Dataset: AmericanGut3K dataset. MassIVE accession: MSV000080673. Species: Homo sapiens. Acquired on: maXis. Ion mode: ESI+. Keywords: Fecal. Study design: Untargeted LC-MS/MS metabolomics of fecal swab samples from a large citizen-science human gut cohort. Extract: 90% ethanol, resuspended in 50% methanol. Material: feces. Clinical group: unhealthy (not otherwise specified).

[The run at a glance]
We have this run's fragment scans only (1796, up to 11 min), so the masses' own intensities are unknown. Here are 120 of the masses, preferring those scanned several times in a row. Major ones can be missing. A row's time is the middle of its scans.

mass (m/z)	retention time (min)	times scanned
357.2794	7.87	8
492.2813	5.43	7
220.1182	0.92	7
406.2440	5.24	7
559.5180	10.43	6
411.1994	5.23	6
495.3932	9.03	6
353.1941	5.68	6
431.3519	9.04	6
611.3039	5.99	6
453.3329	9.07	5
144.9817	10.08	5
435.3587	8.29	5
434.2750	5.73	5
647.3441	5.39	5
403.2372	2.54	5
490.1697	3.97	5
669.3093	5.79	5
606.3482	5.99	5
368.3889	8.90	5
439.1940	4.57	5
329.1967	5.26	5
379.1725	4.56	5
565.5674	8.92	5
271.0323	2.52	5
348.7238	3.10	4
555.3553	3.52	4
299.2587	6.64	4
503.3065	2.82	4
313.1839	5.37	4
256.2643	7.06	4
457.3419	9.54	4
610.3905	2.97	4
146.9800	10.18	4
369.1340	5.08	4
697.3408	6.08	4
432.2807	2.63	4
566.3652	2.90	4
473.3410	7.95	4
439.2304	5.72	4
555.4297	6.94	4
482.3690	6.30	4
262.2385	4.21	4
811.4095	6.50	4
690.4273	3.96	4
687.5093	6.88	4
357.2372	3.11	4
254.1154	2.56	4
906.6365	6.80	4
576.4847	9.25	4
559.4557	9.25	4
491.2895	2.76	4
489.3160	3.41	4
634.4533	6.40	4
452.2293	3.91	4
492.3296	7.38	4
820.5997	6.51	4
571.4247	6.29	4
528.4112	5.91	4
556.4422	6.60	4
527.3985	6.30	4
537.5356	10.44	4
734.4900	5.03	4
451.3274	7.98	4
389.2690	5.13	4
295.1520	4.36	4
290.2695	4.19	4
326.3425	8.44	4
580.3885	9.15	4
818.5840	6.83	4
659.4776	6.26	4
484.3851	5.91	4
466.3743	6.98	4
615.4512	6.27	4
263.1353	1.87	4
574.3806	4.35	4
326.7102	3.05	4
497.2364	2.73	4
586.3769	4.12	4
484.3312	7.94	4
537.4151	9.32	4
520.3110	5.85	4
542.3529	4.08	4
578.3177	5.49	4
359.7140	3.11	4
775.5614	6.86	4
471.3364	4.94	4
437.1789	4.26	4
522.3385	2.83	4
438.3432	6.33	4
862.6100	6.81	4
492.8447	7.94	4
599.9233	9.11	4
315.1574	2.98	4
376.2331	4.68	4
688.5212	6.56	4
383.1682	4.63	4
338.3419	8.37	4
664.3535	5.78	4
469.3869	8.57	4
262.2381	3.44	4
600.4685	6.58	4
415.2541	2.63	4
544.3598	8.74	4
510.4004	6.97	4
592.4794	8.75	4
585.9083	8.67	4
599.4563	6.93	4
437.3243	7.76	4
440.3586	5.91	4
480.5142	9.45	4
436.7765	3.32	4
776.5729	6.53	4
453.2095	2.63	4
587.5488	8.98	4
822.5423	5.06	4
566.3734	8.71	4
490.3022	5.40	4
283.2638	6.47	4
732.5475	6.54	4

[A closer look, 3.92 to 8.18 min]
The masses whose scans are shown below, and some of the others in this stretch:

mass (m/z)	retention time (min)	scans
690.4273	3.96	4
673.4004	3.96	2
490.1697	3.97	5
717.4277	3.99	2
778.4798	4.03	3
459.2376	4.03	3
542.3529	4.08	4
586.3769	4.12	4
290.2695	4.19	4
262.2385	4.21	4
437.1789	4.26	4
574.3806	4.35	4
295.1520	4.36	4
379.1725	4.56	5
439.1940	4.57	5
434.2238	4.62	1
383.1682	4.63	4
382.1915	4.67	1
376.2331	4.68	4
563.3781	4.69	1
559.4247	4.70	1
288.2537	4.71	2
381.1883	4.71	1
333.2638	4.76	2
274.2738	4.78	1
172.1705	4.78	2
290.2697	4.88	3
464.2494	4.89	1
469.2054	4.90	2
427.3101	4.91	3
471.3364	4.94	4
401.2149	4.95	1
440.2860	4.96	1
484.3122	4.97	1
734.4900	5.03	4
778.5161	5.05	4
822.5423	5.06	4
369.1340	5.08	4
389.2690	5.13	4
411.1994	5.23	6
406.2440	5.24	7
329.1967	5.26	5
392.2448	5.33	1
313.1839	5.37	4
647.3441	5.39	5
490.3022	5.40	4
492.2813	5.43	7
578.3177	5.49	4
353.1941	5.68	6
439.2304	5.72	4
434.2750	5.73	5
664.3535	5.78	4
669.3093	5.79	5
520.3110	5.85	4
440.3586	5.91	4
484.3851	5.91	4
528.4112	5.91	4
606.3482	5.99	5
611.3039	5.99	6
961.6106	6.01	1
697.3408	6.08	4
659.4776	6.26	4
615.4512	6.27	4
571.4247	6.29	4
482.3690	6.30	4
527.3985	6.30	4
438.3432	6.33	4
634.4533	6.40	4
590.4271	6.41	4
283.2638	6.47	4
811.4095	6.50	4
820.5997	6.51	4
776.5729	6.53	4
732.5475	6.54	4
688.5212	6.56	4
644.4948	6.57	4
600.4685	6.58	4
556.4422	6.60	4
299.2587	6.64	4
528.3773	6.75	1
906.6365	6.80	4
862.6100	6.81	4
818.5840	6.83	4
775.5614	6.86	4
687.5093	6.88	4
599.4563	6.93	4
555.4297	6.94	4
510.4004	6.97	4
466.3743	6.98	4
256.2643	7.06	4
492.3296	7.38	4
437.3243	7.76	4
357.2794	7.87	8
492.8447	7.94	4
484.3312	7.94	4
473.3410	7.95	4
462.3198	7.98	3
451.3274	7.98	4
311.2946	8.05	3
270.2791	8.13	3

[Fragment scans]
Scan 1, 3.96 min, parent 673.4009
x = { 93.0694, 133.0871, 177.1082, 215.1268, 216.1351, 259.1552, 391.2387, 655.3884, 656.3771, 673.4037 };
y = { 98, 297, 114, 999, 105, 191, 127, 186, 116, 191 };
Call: Ion formula probably C31H61O15+. This scan alone may not settle the call.
Fragment ions:
  93.0694 C7H9+
  215.1268 C11H19O4+
  259.1552 C13H23O5+
  655.3884 C31H59O14+ (H2O lost)
  673.4037 precursor

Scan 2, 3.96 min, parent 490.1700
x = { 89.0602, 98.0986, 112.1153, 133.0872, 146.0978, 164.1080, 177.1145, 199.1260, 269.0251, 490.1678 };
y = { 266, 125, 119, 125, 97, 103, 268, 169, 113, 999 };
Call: Small ions: 89.0602 C4H9O2+. Formula: undetermined. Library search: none.

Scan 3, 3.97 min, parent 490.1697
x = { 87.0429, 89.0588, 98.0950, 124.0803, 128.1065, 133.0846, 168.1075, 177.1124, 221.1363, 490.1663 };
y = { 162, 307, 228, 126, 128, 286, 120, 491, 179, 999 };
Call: Small ions: 89.0588 C4H9O2+, 87.0429 C4H7O2+. Formula: undetermined. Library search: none.

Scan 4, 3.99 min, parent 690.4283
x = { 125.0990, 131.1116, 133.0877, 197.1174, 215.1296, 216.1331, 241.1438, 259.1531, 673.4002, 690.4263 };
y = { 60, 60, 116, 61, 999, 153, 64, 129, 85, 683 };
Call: Ion formula probably C31H64NO15+. Another ion of the same compound would help confirm this.
Fragment ions:
  197.1174 C11H17O3+
  215.1296 C14H17NO+•
  241.1438 C13H21O4+
  259.1531 C13H23O5+
  673.4002 C31H61O15+ (NH3 lost)
  690.4263 precursor

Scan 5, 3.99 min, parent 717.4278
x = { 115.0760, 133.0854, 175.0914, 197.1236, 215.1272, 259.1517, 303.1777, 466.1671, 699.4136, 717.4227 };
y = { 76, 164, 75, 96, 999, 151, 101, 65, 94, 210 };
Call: Likely formula C33H64O16 ([M+H]+, ion C33H65O16+). This scan alone may not settle the call.
Possible structures for C33H64O16 [M+H]+ (probability):
  O=C(O)CCCCCCCC(=O)OCCOCCOCCOCCOCCOCCOCCOCCOCCOCCOCCOCCO (in silico) (0.07)
  O=C(CCCCCCCC(=O)OCCOCCOCCOCCOCCOCCO)OCCOCCOCCOCCOCCOCCO (in silico) (0.03)
  not listed (0.90)
Fragment ions:
  115.0760 C6H11O2+
  215.1272 C11H19O4+
  303.1777 C15H27O6+
  699.4136 C33H63O15+ (H2O lost)
  717.4227 precursor

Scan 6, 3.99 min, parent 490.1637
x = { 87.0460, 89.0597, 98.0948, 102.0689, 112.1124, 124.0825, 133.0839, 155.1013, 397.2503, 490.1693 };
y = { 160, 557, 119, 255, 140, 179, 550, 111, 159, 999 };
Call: Small ions: 112.1124 C7H14N+, 89.0597 C4H9O2+. Formula: undetermined. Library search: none.

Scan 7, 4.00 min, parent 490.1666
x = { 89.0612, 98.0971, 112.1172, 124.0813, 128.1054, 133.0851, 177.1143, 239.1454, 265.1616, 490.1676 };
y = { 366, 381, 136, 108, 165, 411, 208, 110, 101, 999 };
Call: Small ions: 98.0971 C6H12N+. Formula: undetermined. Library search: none.

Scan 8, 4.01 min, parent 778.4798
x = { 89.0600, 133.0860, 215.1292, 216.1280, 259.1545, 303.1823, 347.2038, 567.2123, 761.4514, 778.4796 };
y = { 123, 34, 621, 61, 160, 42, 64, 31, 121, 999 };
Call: Ion formula C35H72NO17+; adduct and structure open. This scan alone may not settle the call.
Fragment ions:
  89.0600 C4H9O2+
  215.1292 C14H17NO+•
  259.1545 C13H23O5+
  347.2038 C17H31O7+
  761.4514 C35H69O17+ (NH3 lost)
  778.4796 precursor

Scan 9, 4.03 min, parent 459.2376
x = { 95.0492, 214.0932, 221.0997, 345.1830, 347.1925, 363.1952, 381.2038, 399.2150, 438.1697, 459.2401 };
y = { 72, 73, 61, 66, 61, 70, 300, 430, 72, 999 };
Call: Likely formula C26H34O7 ([M+H]+, ion C26H35O7+).

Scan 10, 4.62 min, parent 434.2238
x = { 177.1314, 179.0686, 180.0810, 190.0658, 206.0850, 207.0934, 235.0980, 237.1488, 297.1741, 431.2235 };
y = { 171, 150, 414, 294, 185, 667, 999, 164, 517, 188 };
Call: Formula: undetermined. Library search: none.

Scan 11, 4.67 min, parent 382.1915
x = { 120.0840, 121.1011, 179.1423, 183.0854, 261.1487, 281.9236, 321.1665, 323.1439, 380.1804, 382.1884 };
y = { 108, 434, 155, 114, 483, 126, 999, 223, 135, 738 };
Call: Ion formula probably C18H30NaO7+. What was isolated is the M+1 isotope of that ion.

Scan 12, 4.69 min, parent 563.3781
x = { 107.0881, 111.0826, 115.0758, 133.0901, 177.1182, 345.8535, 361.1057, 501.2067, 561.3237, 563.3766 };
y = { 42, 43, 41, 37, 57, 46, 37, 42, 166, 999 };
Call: Ion formula C27H56NaO10+; adduct and structure open. Another ion of the same compound would help confirm this.

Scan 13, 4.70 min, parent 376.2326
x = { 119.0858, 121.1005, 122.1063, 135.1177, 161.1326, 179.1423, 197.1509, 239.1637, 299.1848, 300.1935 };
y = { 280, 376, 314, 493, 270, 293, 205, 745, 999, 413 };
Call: Likely formula C18H30O7 ([M+NH4]+, ion C18H34NO7+). This scan alone may not settle the call.
Fragment ions:
  119.0858 C9H11+
  121.1005 C9H13+
  161.1326 C12H17+
  179.1423 C12H19O+
  239.1637 C14H23O3+
  299.1848 C16H27O5+ (C2H7NO2 lost)

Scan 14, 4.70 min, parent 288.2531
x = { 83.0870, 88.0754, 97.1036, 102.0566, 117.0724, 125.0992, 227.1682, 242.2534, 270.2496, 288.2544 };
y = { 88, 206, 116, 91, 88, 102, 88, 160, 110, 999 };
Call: Ion formula probably C16H34NO3+.

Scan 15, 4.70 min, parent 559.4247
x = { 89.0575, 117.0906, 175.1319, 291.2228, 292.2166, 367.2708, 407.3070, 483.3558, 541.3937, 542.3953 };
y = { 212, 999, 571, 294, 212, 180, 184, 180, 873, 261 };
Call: Formula: undetermined. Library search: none.

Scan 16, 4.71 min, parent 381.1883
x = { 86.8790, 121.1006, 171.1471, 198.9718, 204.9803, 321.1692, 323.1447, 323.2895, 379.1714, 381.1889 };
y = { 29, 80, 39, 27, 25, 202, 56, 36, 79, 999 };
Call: Appears at about the same time as scan 13, and together they fit one molecule, C18H30O7, as [M+NH4]+ there and [M+Na]+ here. The ion is then C18H30NaO7+.

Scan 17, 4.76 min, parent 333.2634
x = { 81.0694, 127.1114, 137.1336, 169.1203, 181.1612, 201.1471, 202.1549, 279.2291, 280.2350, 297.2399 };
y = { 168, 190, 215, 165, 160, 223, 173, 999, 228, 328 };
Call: Ion formula probably C18H37O5+. This scan alone may not settle the call.

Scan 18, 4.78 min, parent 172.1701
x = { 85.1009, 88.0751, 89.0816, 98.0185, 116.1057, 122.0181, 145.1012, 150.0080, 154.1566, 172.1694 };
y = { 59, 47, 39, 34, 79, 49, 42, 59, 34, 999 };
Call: Likely formula C10H21NO ([M+H]+, ion C10H22NO+).

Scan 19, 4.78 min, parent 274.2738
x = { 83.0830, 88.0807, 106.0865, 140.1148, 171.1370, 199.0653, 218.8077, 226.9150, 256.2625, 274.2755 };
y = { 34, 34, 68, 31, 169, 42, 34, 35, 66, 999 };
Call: Ion formula probably C16H36NO2+.

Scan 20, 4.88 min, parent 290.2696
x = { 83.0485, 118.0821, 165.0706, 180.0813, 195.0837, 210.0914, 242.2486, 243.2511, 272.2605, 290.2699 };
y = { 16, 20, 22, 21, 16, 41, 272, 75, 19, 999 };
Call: Ion formula probably C16H36NO3+.
Fragment ions:
  83.0485 C5H7O+
  242.2486 C15H32NO+ (CH4O2 lost)
  290.2699 precursor

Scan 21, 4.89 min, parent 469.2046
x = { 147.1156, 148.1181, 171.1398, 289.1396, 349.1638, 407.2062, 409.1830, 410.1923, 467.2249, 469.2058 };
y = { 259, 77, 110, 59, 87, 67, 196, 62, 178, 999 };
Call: Ion formula probably C21H34NaO10+.
Fragment ions:
  147.1156 C11H15+
  289.1396 C15H22NaO4+
  349.1638 C19H25O6+
  409.1830 C19H30NaO8+ (C2H4O2 lost)
  469.2058 precursor

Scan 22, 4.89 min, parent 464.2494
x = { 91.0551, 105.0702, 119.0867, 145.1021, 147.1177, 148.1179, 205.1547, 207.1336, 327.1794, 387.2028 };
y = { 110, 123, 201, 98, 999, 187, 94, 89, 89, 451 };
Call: Ion formula probably C21H38NO10+. This scan alone may not settle the call.

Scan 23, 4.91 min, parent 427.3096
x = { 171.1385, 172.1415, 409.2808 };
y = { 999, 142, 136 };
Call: Small ions: 171.1385 C10H19O2+. Ranked ion formulas (unconfirmed): C22H43N4O2S+ 0.26. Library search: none.

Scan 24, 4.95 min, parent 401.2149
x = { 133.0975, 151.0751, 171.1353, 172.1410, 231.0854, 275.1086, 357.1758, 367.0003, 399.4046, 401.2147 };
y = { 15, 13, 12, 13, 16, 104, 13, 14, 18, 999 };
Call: Likely formula C18H34O8 ([M+Na]+, ion C18H34NaO8+). Likely class: Carboxylic acids and derivatives. This scan alone may not settle the call.
Possible structures for C18H34O8 [M+Na]+ (probability):
  CCCCCCCC(=O)OCCOCCOCCOCCOCC(=O)O (0.44)
  CCCCC(CC)C(=O)OCCOCCOCCOCCOCC(=O)O (0.23)
  not listed (0.33)
Fragment ions:
  151.0751 C9H11O2+
  231.0854 C10H15O6+
  275.1086 C10H20NaO7+
  401.2147 precursor

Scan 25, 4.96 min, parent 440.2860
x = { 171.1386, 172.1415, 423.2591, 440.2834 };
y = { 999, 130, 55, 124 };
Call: Likely CCCCCCCC(=O)OCCOCCOCCOCCOCCOCC(=O)O (C20H38O9, [M+NH4]+). This scan alone may not settle the call.
Possible structures for C20H38O9 [M+NH4]+ (probability):
  CCCCCCCC(=O)OCCOCCOCCOCCOCCOCC(=O)O (0.72)
  not listed (0.28)
Fragment ions:
  171.1386 C10H19O2+
  423.2591 C20H39O9+ (NH3 lost)
  440.2834 precursor

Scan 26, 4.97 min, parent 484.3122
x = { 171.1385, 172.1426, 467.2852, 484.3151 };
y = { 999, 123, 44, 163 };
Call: Likely CCCCCCCC(=O)OCCOCCOCCOCCOCCOCCOCC(=O)O (C22H42O10, [M+NH4]+). Likely class: Carboxylic acids and derivatives.
Possible structures for C22H42O10 [M+NH4]+ (probability):
  CCCCCCCC(=O)OCCOCCOCCOCCOCCOCCOCC(=O)O (0.77)
  not listed (0.23)
Fragment ions:
  171.1385 C10H19O2+
  467.2852 C22H43O10+ (NH3 lost)
  484.3151 precursor

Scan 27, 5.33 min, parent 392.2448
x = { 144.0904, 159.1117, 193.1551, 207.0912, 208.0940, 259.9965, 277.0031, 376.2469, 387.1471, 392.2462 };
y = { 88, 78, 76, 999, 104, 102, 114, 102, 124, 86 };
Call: Ion formula probably C23H30N5O+.
Possible structures for C23H29N5O [M+H]+ (probability):
  CCCCC(=O)N(Cc1ccc(-c2ccccc2-c2nn[nH]n2)cc1)CC(C)C (0.38)
  not listed (0.62)
Fragment ions:
  207.0912 C14H11N2+
  392.2462 precursor

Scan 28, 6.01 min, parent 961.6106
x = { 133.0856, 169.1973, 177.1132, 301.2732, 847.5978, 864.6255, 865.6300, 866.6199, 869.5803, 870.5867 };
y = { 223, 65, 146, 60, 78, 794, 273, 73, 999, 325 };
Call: Ion formula probably C46H93N2O14P2+. What was isolated is the M+2 isotope of that ion.

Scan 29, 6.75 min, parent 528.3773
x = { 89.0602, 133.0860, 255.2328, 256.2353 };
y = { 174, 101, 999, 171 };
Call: Small ions: 89.0602 C4H9O2+. Formula: undetermined. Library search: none.

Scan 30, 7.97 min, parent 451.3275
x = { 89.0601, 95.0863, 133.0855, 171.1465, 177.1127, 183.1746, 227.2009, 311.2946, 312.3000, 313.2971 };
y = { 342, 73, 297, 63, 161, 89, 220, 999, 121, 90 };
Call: Ranked ion formulas (unconfirmed): C23H47O8+ 0.56. If right, neutral C23H46O8, [M+H]+. Assuming C23H47O8+: fragments: 311.2946 C20H39O2+, 227.2009 C14H27O2+, 183.1746 C12H23O+, 95.0863 C7H11+, 89.0601 C4H9O2+. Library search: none.

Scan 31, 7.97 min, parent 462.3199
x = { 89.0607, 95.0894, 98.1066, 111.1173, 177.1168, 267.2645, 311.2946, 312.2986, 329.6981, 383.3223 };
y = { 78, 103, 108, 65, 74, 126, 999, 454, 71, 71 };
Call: Ion formula probably C27H44NO5+.
Possible structures for C27H40O5 [M+NH4]+ (probability):
  Nummularogenin, CC1CCC2(OC1)OC1CC3C4CCC5CC(O)C(=O)CC5(C)C4CC(=O)C3(C)C1C2C (0.14)
  CC1CCC2(OC1)OC1CC3C4CCC5CC(O)CCC5(C)C4C(=O)C(=O)C3(C)C1C2C (0.09)
  CC1COC2(OC3CC4C5CCC6CC(O)CCC6(C)C5CC(=O)C4(C)C3C2C)C(=O)C1 (0.07)
  CC1CCC2(OC1)OC1CC3C4CCC5=CC(O)C(O)CC5(C)C4CC(=O)C3(C)C1C2C (0.03)
  not listed (0.67)
Fragment ions:
  111.1173 C8H15+
  311.2946 C20H39O2+

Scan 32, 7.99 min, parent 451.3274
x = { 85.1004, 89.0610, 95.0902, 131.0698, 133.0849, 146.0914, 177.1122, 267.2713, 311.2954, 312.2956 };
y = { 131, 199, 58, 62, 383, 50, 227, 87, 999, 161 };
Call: Small ions: 146.0914 C5H12N3O2+, 85.1004 C6H13+. Ranked ion formulas (unconfirmed): C23H47O8+ 0.34. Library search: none.

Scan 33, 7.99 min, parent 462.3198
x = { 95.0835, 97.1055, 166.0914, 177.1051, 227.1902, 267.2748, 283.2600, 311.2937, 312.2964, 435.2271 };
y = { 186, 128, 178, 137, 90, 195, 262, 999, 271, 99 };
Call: Ion formula probably C27H44NO5+.

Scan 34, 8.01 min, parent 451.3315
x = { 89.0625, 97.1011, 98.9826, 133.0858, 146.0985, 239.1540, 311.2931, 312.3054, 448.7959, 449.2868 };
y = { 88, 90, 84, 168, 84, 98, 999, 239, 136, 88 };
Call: Small ions: 97.1011 C7H13+. Formula: undetermined. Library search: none.

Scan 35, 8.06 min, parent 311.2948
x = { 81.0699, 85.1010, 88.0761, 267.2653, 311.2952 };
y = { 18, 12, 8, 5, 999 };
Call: Likely formula C20H38O2 ([M+H]+, ion C20H39O2+).
Possible structures for C20H38O2 [M+H]+ (probability):
  oleyl acetate, CCCCCCCCC=CCCCCCCCCOC(C)=O (0.38)
  Vaccenyl acetate, CCCCCCC=CCCCCCCCCCCOC(C)=O (0.11)
  CCCCCCCCCC(=O)CCC=CCCCCCCO (in silico) (0.03)
  not listed (0.48)
Fragment ions:
  81.0699 C6H9+
  85.1010 C6H13+
  311.2952 precursor

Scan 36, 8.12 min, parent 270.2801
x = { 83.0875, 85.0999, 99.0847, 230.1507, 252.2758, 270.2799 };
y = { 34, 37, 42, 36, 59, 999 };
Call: Ion formula C17H36NO+; adduct and structure open.

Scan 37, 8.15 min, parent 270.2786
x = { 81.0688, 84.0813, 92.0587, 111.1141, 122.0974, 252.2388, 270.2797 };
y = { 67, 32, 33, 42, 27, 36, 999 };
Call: Ion formula probably C17H36NO+.

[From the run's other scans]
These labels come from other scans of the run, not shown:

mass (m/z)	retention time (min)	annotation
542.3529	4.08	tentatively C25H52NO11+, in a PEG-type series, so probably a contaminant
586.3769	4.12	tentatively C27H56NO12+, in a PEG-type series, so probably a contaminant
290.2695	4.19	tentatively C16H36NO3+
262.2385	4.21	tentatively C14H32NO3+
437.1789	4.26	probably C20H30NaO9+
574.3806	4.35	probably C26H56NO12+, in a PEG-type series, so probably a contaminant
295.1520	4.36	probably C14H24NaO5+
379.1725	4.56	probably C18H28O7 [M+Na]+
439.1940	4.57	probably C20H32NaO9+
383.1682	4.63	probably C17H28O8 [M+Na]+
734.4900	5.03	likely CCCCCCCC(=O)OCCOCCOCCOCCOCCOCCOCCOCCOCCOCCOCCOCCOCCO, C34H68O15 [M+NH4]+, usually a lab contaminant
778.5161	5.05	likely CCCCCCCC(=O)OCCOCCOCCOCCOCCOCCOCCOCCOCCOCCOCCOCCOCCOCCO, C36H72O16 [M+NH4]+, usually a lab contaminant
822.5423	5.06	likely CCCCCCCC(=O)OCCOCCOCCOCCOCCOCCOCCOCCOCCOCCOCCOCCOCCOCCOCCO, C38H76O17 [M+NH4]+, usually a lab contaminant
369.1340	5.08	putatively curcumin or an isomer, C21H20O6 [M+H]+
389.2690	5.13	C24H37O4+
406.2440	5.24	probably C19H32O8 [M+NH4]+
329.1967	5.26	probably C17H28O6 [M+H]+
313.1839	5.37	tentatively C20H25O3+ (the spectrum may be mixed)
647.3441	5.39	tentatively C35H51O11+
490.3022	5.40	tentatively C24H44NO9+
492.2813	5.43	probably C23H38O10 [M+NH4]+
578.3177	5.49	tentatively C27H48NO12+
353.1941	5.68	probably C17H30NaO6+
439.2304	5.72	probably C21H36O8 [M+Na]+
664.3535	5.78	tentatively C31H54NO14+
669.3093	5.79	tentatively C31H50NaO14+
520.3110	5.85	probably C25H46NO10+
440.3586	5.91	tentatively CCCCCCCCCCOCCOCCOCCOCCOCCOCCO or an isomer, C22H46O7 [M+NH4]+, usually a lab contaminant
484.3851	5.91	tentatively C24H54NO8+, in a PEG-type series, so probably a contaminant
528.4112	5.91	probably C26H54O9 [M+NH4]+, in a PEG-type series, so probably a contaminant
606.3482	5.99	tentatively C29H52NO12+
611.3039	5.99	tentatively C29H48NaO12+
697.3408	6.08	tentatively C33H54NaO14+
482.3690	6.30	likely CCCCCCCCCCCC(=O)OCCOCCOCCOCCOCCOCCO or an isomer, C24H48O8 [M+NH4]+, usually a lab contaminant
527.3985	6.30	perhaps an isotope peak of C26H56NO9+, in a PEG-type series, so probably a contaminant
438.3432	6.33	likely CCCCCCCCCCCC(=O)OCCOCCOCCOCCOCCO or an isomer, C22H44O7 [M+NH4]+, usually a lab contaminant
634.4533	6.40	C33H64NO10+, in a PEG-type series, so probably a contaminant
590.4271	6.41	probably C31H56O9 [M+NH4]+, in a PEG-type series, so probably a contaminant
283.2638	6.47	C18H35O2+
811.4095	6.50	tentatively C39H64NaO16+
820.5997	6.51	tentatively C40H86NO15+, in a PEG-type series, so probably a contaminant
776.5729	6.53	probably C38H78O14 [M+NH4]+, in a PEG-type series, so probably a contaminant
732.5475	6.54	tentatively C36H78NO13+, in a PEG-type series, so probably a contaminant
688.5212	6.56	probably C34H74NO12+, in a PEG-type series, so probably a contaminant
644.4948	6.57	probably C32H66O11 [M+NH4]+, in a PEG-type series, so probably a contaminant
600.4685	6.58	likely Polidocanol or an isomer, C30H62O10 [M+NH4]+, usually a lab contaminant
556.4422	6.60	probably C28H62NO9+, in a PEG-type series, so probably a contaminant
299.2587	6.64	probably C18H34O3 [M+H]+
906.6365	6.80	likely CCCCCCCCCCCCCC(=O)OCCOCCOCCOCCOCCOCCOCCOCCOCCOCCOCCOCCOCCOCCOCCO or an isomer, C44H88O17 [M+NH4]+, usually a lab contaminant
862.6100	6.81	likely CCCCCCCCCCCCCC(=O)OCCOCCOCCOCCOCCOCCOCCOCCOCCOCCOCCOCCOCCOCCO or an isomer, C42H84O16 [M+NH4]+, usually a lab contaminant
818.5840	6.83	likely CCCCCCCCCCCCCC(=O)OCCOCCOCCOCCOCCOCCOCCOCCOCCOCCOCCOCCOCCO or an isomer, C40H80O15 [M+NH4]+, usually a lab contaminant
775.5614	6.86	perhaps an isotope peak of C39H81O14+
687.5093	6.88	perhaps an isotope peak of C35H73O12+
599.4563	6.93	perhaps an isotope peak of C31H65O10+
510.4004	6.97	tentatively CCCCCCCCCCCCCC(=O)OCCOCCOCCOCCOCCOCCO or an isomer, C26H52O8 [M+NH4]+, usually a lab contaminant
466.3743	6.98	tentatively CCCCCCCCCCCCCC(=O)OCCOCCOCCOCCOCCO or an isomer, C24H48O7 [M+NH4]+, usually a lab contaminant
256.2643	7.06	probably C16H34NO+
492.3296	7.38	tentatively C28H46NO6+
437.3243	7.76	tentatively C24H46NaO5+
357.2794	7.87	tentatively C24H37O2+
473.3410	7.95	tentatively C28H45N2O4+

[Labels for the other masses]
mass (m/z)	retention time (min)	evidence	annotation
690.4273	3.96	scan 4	tentatively C31H64NO15+
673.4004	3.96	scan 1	tentatively C31H61O15+, in a PEG-type series, so probably a contaminant
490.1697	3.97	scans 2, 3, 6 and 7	not assigned
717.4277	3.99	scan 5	probably C33H64O16 [M+H]+, in a PEG-type series, so probably a contaminant
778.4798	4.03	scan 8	probably C35H72NO17+
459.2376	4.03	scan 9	probably C26H34O7 [M+H]+
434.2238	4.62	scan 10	not assigned
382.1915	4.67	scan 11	perhaps an isotope peak of C18H30NaO7+
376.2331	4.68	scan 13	probably C18H30O7 [M+NH4]+
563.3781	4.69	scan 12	probably C27H56NaO10+
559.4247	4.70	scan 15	not assigned
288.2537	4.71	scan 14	tentatively C16H34NO3+
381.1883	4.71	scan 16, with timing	probably [M+Na]+ of the molecule that gives 376.2331 (C18H30O7)
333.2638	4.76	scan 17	tentatively C18H37O5+
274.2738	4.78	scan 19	tentatively C16H36NO2+
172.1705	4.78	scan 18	probably C10H21NO [M+H]+
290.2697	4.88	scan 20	tentatively C16H36NO3+
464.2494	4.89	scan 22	tentatively C21H38NO10+
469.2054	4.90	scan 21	tentatively C21H34NaO10+
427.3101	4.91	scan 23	not assigned
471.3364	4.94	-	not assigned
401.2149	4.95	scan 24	probably C18H34O8 [M+Na]+
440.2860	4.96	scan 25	likely CCCCCCCC(=O)OCCOCCOCCOCCOCCOCC(=O)O, C20H38O9 [M+NH4]+, usually a lab contaminant
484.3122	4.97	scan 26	likely CCCCCCCC(=O)OCCOCCOCCOCCOCCOCCOCC(=O)O, C22H42O10 [M+NH4]+, usually a lab contaminant
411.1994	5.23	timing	probably [M+Na]+ of the molecule that gives 406.2440 (C19H32O8)
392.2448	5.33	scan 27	tentatively C23H30N5O+
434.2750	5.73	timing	probably [M+NH4]+ of the molecule that gives 439.2304 (C21H36O8)
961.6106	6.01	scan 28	perhaps an isotope peak of C46H93N2O14P2+
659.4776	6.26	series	probably a PEG-type polymer or detergent, one of a series 44.026 Da apart in neutral mass
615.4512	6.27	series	probably a PEG-type polymer or detergent, one of a series 44.026 Da apart in neutral mass
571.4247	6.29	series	probably a PEG-type polymer or detergent, one of a series 44.026 Da apart in neutral mass
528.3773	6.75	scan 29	not assigned
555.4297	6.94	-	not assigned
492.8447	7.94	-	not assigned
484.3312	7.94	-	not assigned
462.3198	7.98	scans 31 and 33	tentatively C27H44NO5+
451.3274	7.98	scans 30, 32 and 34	not assigned
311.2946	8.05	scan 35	probably C20H38O2 [M+H]+
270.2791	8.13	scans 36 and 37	probably C17H36NO+

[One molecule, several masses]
- At 4.68 min, 2 masses probably come from one molecule, C18H30O7: 376.2331 [M+NH4]+ and 381.1883 [M+Na]+.
- At 5.24 min, 2 masses probably come from one molecule, C19H32O8: 406.2440 [M+NH4]+ and 411.1994 [M+Na]+.
- At 5.72 min, 2 masses probably come from one molecule, C21H36O8: 439.2304 [M+Na]+ and 434.2750 [M+NH4]+.